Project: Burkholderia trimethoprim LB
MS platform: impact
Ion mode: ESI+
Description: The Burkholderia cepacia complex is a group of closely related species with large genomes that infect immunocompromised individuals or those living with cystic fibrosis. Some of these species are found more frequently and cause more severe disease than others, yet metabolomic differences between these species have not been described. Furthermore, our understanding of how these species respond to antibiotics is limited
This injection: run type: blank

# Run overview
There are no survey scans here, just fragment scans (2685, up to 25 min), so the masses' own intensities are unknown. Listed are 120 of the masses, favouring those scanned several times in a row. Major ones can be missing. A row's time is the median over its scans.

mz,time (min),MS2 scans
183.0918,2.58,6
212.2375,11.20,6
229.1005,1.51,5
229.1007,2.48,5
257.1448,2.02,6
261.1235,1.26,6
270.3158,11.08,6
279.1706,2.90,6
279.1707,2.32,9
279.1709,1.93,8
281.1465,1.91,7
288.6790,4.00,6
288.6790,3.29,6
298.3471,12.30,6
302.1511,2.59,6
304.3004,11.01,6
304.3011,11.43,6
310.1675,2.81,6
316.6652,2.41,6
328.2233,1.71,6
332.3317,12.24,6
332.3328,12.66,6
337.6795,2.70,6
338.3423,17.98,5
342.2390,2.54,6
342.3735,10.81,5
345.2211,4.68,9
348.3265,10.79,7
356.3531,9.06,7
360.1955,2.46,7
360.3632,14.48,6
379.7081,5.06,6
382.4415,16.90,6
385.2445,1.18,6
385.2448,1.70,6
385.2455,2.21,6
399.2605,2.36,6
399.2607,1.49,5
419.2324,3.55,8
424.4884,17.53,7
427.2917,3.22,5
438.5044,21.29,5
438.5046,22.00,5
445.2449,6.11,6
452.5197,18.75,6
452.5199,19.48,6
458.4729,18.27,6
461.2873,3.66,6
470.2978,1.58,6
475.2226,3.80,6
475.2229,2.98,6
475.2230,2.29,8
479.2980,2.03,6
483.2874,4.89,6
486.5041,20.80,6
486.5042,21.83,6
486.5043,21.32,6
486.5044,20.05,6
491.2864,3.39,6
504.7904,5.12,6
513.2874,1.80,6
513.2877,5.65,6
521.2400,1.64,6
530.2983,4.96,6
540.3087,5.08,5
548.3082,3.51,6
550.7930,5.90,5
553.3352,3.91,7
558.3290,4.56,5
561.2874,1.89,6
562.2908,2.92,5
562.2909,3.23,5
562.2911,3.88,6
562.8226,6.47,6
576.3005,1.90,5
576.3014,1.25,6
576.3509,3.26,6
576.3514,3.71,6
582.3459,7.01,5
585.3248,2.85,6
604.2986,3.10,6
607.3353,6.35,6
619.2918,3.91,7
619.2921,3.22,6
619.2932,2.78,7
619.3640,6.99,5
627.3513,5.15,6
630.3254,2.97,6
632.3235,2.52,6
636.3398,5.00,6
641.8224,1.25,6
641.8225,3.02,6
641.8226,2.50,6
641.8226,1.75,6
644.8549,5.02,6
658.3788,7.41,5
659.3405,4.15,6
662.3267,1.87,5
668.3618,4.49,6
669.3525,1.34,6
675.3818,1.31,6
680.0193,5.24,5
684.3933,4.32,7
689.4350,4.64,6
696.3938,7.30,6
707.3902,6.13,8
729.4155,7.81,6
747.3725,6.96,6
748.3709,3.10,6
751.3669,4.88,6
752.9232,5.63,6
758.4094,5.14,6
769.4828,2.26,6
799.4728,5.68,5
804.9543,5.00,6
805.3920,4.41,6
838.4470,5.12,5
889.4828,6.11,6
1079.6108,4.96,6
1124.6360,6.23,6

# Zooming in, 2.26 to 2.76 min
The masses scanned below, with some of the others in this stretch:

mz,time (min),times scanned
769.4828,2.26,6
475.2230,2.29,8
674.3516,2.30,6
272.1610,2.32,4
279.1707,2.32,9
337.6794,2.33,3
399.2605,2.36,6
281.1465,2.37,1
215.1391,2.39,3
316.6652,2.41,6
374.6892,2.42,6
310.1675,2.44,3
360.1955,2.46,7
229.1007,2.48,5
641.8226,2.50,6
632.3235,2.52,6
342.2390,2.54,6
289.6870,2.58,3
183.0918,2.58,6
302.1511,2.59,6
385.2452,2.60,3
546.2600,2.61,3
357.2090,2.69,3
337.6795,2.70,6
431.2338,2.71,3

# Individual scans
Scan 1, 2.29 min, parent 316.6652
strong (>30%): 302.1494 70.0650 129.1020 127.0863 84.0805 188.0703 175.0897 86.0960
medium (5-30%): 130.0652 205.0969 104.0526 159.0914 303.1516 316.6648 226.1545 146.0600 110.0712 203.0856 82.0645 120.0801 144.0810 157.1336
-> Small ions: 110.0712 C5H8N3+, 86.0960 C5H12N+, 84.0805 C5H10N+, 82.0645 C5H8N+, 70.0650 C4H8N+. No confident formula. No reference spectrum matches.

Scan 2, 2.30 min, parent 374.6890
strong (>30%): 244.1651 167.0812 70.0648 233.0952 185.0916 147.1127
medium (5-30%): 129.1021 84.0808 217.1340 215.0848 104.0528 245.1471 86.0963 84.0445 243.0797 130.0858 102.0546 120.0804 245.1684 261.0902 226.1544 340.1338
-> Small ions: 167.0812 C8H11N2O2+, 147.1127 C6H15N2O2+, 129.1021 C6H13N2O+, 102.0546 C4H8NO2+, 86.0963 C5H12N+, 84.0808 C5H10N+, 84.0445 C4H6NO+, 70.0648 C4H8N+. No confident formula. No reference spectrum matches.

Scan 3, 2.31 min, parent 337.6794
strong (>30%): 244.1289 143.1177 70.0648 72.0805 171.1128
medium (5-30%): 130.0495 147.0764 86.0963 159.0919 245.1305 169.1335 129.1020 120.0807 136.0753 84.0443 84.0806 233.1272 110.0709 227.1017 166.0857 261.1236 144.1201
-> Small ions: 136.0753 C8H10NO+, 130.0495 C5H8NO3+, 129.1020 C6H13N2O+, 110.0709 C5H8N3+, 86.0963 C5H12N+, 84.0806 C5H10N+, 84.0443 C4H6NO+, 72.0805 C4H10N+, 70.0648 C4H8N+. No confident formula. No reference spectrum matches.

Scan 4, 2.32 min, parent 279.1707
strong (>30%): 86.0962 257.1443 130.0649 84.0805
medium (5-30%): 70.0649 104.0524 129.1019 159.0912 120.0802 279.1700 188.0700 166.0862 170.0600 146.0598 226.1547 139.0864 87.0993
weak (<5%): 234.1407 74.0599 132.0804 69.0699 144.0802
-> Ion C15H23N2O3+, likely [M+H]+ of C15H22N2O3; structure open.
Peak assignments:
  279.1700 C15H23N2O3+ (precursor)
  166.0862 C9H12NO2+
  159.0912 C10H11N2+
  146.0598 C9H8NO+
  139.0864 C7H11N2O+
  132.0804 C9H10N+
  130.0649 C9H8N+
  129.1019 C6H13N2O+
  86.0962 C5H12N+
  84.0805 C5H10N+
  74.0599 C3H8NO+
  70.0649 C4H8N+

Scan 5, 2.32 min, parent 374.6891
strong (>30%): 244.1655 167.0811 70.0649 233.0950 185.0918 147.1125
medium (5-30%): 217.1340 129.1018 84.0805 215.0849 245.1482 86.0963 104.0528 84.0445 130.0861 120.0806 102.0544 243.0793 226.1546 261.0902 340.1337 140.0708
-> Small ions: 147.1125 C6H15N2O2+, 140.0708 C7H10NO2+, 130.0861 C6H12NO2+, 102.0544 C4H8NO2+, 86.0963 C5H12N+, 84.0805 C5H10N+, 84.0445 C4H6NO+, 70.0649 C4H8N+. No confident formula. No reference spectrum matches.

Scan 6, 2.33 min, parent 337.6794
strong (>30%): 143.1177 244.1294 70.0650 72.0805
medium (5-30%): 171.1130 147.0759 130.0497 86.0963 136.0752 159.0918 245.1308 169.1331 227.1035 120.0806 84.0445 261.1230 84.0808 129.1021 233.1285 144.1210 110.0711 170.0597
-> Small ions: 130.0497 C5H8NO3+, 129.1021 C6H13N2O+, 110.0711 C5H8N3+, 86.0963 C5H12N+, 84.0808 C5H10N+, 84.0445 C4H6NO+, 72.0805 C4H10N+, 70.0650 C4H8N+. No confident formula. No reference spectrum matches.

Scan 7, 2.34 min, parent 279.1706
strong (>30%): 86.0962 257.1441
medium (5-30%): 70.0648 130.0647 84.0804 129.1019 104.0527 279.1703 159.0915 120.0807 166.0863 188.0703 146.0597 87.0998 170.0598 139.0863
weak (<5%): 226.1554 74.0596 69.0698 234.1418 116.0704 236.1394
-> Ion C15H23N2O3+, likely [M+H]+ of C15H22N2O3; structure open.
Peak assignments:
  279.1703 C15H23N2O3+ (precursor)
  166.0863 C9H12NO2+
  159.0915 C10H11N2+
  146.0597 C9H8NO+
  139.0863 C7H11N2O+
  130.0647 C9H8N+
  129.1019 C6H13N2O+
  86.0962 C5H12N+
  84.0804 C5H10N+
  74.0596 C3H8NO+
  70.0648 C4H8N+
  69.0698 C5H9+

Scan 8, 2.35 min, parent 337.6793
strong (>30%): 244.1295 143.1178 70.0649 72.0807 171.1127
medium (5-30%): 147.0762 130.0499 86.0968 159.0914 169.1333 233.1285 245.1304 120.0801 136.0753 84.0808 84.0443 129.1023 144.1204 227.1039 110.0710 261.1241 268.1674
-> Small ions: 136.0753 C8H10NO+, 130.0499 C5H8NO3+, 129.1023 C6H13N2O+, 110.0710 C5H8N3+, 86.0968 C5H12N+, 84.0808 C5H10N+, 84.0443 C4H6NO+, 72.0807 C4H10N+, 70.0649 C4H8N+. No confident formula. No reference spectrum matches.

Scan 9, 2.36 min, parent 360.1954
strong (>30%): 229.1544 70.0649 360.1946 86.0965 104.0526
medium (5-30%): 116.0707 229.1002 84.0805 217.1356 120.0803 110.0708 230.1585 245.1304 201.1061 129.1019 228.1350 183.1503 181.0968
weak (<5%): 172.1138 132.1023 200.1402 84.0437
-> Ion C16H30N3O4S+, likely [M+H]+ of C16H29N3O4S; structure open.
Ranked candidates for C16H29N3O4S [M+H]+:
  Met-Pro-Leu, CSCCC(N)C(=O)N1CCCC1C(=O)NC(CC(C)C)C(=O)O, p=0.20
  Met-Pro-Ile, CCC(C)C(NC(=O)C1CCCN1C(=O)C(N)CCSC)C(=O)O, p=0.17
  something else, p=0.63
Peak assignments:
  360.1946 C16H30N3O4S+ (precursor)
  229.1544 C11H21N2O3+
  229.1002 C10H17N2O2S+
  228.1350 C10H18N3O3+
  201.1061 C9H17N2OS+
  181.0968 C9H13N2O2+
  132.1023 C6H14NO2+
  129.1019 C6H13N2O+
  116.0707 C5H10NO2+
  110.0708 C5H8N3+
  104.0526 C4H10NS+
  86.0965 C5H12N+
  84.0805 C5H10N+
  70.0649 C4H8N+

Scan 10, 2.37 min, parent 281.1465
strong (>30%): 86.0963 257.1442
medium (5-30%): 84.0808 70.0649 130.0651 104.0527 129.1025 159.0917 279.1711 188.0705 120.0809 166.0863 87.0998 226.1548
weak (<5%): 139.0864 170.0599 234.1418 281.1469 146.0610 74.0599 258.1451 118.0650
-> Small ions: 129.1025 C6H13N2O+, 86.0963 C5H12N+, 84.0808 C5H10N+, 70.0649 C4H8N+. No confident formula. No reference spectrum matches.

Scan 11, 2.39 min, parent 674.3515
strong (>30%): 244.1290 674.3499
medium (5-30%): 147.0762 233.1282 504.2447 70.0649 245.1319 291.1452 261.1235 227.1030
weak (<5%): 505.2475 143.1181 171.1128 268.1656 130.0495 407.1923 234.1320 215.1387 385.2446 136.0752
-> Tentatively CC(N)C(=O)NC(C(=O)N1CCCC1C(=O)NC(Cc1ccc(O)cc1)C(=O)N1CCCC1C(=O)NC(CCC(N)=O)C(=O)O)C(C)C or a related isomer (C32H47N7O9, [M+H]+).
Peak assignments:
  674.3499 C32H48N7O9+ (precursor)
  504.2447 C24H34N5O7+
  291.1452 C14H19N4O3+
  261.1235 C14H17N2O3+
  244.1290 C10H18N3O4+
  233.1282 C13H17N2O2+
  147.0762 C5H11N2O3+
  143.1181 C7H15N2O+
  70.0649 C4H8N+

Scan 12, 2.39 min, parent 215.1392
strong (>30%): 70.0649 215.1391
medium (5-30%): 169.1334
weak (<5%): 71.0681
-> Ion C10H19N2O3+, likely [M+H]+ of C10H18N2O3; structure open.
Ranked candidates for C10H18N2O3 [M+H]+:
  H-Pro-Val-OH, CC(C)C(NC(=O)C1CCCN1)C(=O)O, p=0.49
  something else, p=0.51
Peak assignments:
  215.1391 C10H19N2O3+ (precursor)
  169.1334 C9H17N2O+
  70.0649 C4H8N+

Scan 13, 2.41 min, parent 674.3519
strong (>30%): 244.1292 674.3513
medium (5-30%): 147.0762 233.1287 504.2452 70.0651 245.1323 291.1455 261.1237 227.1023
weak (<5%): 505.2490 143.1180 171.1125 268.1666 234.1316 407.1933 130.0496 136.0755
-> Tentatively CC(N)C(=O)NC(C(=O)N1CCCC1C(=O)NC(Cc1ccc(O)cc1)C(=O)N1CCCC1C(=O)NC(CCC(N)=O)C(=O)O)C(C)C or a related isomer (C32H47N7O9, [M+H]+).
Peak assignments:
  674.3513 C32H48N7O9+ (precursor)
  504.2452 C24H34N5O7+
  291.1455 C14H19N4O3+
  261.1237 C14H17N2O3+
  244.1292 C10H18N3O4+
  233.1287 C13H17N2O2+
  227.1023 C10H15N2O4+
  147.0762 C5H11N2O3+
  143.1180 C7H15N2O+
  70.0651 C4H8N+

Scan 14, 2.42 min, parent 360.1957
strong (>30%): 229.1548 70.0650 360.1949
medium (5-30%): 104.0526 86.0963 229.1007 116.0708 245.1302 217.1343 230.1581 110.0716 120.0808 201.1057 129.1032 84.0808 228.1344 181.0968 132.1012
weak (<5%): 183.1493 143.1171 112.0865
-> Ion C16H30N3O4S+, likely [M+H]+ of C16H29N3O4S; structure open.
Ranked candidates for C16H29N3O4S [M+H]+:
  Met-Pro-Leu, CSCCC(N)C(=O)N1CCCC1C(=O)NC(CC(C)C)C(=O)O, p=0.20
  Met-Pro-Ile, CCC(C)C(NC(=O)C1CCCN1C(=O)C(N)CCSC)C(=O)O, p=0.17
  something else, p=0.63
Peak assignments:
  360.1949 C16H30N3O4S+ (precursor)
  229.1548 C11H21N2O3+
  229.1007 C10H17N2O2S+
  228.1344 C10H18N3O3+
  217.1343 C13H17N2O+
  201.1057 C9H17N2OS+
  181.0968 C9H13N2O2+
  132.1012 C6H14NO2+
  116.0708 C5H10NO2+
  110.0716 C5H8N3+
  104.0526 C4H10NS+
  86.0963 C5H12N+
  84.0808 C5H10N+
  70.0650 C4H8N+

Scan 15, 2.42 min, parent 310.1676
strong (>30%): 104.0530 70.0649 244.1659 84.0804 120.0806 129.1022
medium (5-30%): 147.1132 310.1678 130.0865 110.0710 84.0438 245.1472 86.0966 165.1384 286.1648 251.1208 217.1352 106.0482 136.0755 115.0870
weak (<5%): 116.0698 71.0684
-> Small ions: 165.1384 C10H17N2+, 136.0755 C8H10NO+, 130.0865 C6H12NO2+, 129.1022 C6H13N2O+, 115.0870 C5H11N2O+, 110.0710 C5H8N3+, 86.0966 C5H12N+, 84.0804 C5H10N+, 84.0438 C4H6NO+, 70.0649 C4H8N+. No confident formula. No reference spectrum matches.

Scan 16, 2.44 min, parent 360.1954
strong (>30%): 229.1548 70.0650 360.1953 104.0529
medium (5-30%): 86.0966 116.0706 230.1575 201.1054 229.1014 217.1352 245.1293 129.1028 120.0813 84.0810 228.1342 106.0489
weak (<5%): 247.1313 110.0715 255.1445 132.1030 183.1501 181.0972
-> Ion C16H30N3O4S+, likely [M+H]+ of C16H29N3O4S; structure open.
Ranked candidates for C16H29N3O4S [M+H]+:
  Met-Pro-Leu, CSCCC(N)C(=O)N1CCCC1C(=O)NC(CC(C)C)C(=O)O, p=0.20
  Met-Pro-Ile, CCC(C)C(NC(=O)C1CCCN1C(=O)C(N)CCSC)C(=O)O, p=0.17
  something else, p=0.63
Peak assignments:
  360.1953 C16H30N3O4S+ (precursor)
  245.1293 C14H17N2O2+
  229.1548 C11H21N2O3+
  229.1014 C10H17N2O2S+
  228.1342 C10H18N3O3+
  201.1054 C9H17N2OS+
  129.1028 C6H13N2O+
  116.0706 C5H10NO2+
  110.0715 C5H8N3+
  106.0489 C3H8NO3+
  104.0529 C4H10NS+
  86.0966 C5H12N+
  84.0810 C5H10N+
  70.0650 C4H8N+

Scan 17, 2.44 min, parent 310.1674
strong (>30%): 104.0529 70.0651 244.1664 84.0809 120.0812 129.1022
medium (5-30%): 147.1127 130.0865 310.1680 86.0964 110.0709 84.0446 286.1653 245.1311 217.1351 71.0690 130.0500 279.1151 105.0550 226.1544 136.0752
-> Small ions: 130.0865 C6H12NO2+, 129.1022 C6H13N2O+, 110.0709 C5H8N3+, 86.0964 C5H12N+, 84.0809 C5H10N+, 84.0446 C4H6NO+, 70.0651 C4H8N+. No confident formula. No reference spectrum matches.

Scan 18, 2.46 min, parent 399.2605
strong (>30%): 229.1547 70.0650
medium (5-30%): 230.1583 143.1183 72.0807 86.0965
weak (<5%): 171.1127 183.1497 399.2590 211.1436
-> Tentatively CCC(C)C(NC(=O)C1CCCN1C(=O)C(NC(=O)C(C)N)C(C)C)C(=O)O or a related isomer (C19H34N4O5, [M+H]+).
Ranked candidates for C19H34N4O5 [M+H]+:
  CCC(C)C(NC(=O)C1CCCN1C(=O)C(NC(=O)C(C)N)C(C)C)C(=O)O, p=0.36
  CC(C)CC(NC(=O)C1CCCN1C(=O)C(NC(=O)C(C)N)C(C)C)C(=O)O (in silico), p=0.03
  something else, p=0.61
Peak assignments:
  399.2590 C19H35N4O5+ (precursor)
  229.1547 C11H21N2O3+
  171.1127 C8H15N2O2+
  143.1183 C7H15N2O+
  86.0965 C5H12N+
  72.0807 C4H10N+
  70.0650 C4H8N+

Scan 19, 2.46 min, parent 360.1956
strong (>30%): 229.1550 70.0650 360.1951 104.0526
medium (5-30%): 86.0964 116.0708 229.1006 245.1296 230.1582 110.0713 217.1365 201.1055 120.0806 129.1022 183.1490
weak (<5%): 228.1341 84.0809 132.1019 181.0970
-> Ion C16H30N3O4S+, likely [M+H]+ of C16H29N3O4S; structure open.
Ranked candidates for C16H29N3O4S [M+H]+:
  Met-Pro-Leu, CSCCC(N)C(=O)N1CCCC1C(=O)NC(CC(C)C)C(=O)O, p=0.20
  Met-Pro-Ile, CCC(C)C(NC(=O)C1CCCN1C(=O)C(N)CCSC)C(=O)O, p=0.17
  something else, p=0.63
Peak assignments:
  360.1951 C16H30N3O4S+ (precursor)
  229.1550 C11H21N2O3+
  229.1006 C10H17N2O2S+
  228.1341 C10H18N3O3+
  217.1365 C10H21N2OS+
  201.1055 C9H17N2OS+
  132.1019 C6H14NO2+
  129.1022 C6H13N2O+
  116.0708 C5H10NO2+
  110.0713 C5H8N3+
  104.0526 C4H10NS+
  86.0964 C5H12N+
  84.0809 C5H10N+
  70.0650 C4H8N+

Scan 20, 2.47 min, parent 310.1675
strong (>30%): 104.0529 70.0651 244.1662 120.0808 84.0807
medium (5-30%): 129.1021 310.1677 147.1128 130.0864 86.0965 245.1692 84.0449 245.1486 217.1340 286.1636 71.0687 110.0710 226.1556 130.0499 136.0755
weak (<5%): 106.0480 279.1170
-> Small ions: 136.0755 C8H10NO+, 130.0864 C6H12NO2+, 129.1021 C6H13N2O+, 110.0710 C5H8N3+, 86.0965 C5H12N+, 84.0807 C5H10N+, 84.0449 C4H6NO+, 70.0651 C4H8N+. No confident formula. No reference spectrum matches.

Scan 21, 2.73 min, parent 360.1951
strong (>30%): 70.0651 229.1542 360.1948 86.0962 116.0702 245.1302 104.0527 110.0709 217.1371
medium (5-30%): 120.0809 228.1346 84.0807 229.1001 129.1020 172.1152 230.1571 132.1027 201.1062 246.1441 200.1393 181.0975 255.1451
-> Tentatively Met-Pro-Ile, CCC(C)C(NC(=O)C1CCCN1C(=O)C(N)CCSC)C(=O)O or a related isomer (C16H29N3O4S, [M+H]+).
Ranked candidates for C16H29N3O4S [M+H]+:
  Met-Pro-Ile, CCC(C)C(NC(=O)C1CCCN1C(=O)C(N)CCSC)C(=O)O, p=0.10
  Met-Pro-Leu, CSCCC(N)C(=O)N1CCCC1C(=O)NC(CC(C)C)C(=O)O, p=0.05
  something else, p=0.85
Peak assignments:
  360.1948 C16H30N3O4S+ (precursor)
  246.1441 C10H20N3O4+
  229.1542 C11H21N2O3+
  229.1001 C10H17N2O2S+
  228.1346 C10H18N3O3+
  217.1371 C10H21N2OS+
  201.1062 C9H17N2OS+
  200.1393 C9H18N3O2+
  181.0975 C9H13N2O2+
  172.1152 C9H18NS+
  132.1027 C6H14NO2+
  129.1020 C6H13N2O+
  116.0702 C5H10NO2+
  110.0709 C5H8N3+
  104.0527 C4H10NS+
  86.0962 C5H12N+
  84.0807 C5H10N+
  70.0651 C4H8N+

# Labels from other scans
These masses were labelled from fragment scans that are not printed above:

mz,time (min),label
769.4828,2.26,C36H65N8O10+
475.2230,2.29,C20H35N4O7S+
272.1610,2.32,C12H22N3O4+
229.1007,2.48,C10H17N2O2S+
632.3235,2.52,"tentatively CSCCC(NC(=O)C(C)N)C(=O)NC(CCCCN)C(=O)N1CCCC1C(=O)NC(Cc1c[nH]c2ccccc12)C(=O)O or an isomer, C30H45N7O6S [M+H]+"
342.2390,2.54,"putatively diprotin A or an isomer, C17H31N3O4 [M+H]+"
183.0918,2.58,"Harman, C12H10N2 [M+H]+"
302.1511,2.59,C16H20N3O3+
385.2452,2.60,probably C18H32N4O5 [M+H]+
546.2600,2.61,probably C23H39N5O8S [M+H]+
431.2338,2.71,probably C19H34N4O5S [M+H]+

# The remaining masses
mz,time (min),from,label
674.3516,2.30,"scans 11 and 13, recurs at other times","tentatively CC(N)C(=O)NC(C(=O)N1CCCC1C(=O)NC(Cc1ccc(O)cc1)C(=O)N1CCCC1C(=O)NC(CCC(N)=O)C(=O)O)C(C)C or an isomer, C32H47N7O9 [M+H]+ (perhaps background, or a peak's tail)"
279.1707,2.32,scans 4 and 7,probably C15H22N2O3 [M+H]+
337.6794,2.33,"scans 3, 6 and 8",unknown
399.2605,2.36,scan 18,"tentatively CCC(C)C(NC(=O)C1CCCN1C(=O)C(NC(=O)C(C)N)C(C)C)C(=O)O or an isomer, C19H34N4O5 [M+H]+"
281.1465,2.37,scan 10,unknown
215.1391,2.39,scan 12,probably C10H18N2O3 [M+H]+
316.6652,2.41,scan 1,unknown
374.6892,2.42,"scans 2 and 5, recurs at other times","unknown (perhaps background, or a peak's tail)"
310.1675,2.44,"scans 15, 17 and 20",unknown
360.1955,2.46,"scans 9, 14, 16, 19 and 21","tentatively Met-Pro-Ile or an isomer, C16H29N3O4S [M+H]+"
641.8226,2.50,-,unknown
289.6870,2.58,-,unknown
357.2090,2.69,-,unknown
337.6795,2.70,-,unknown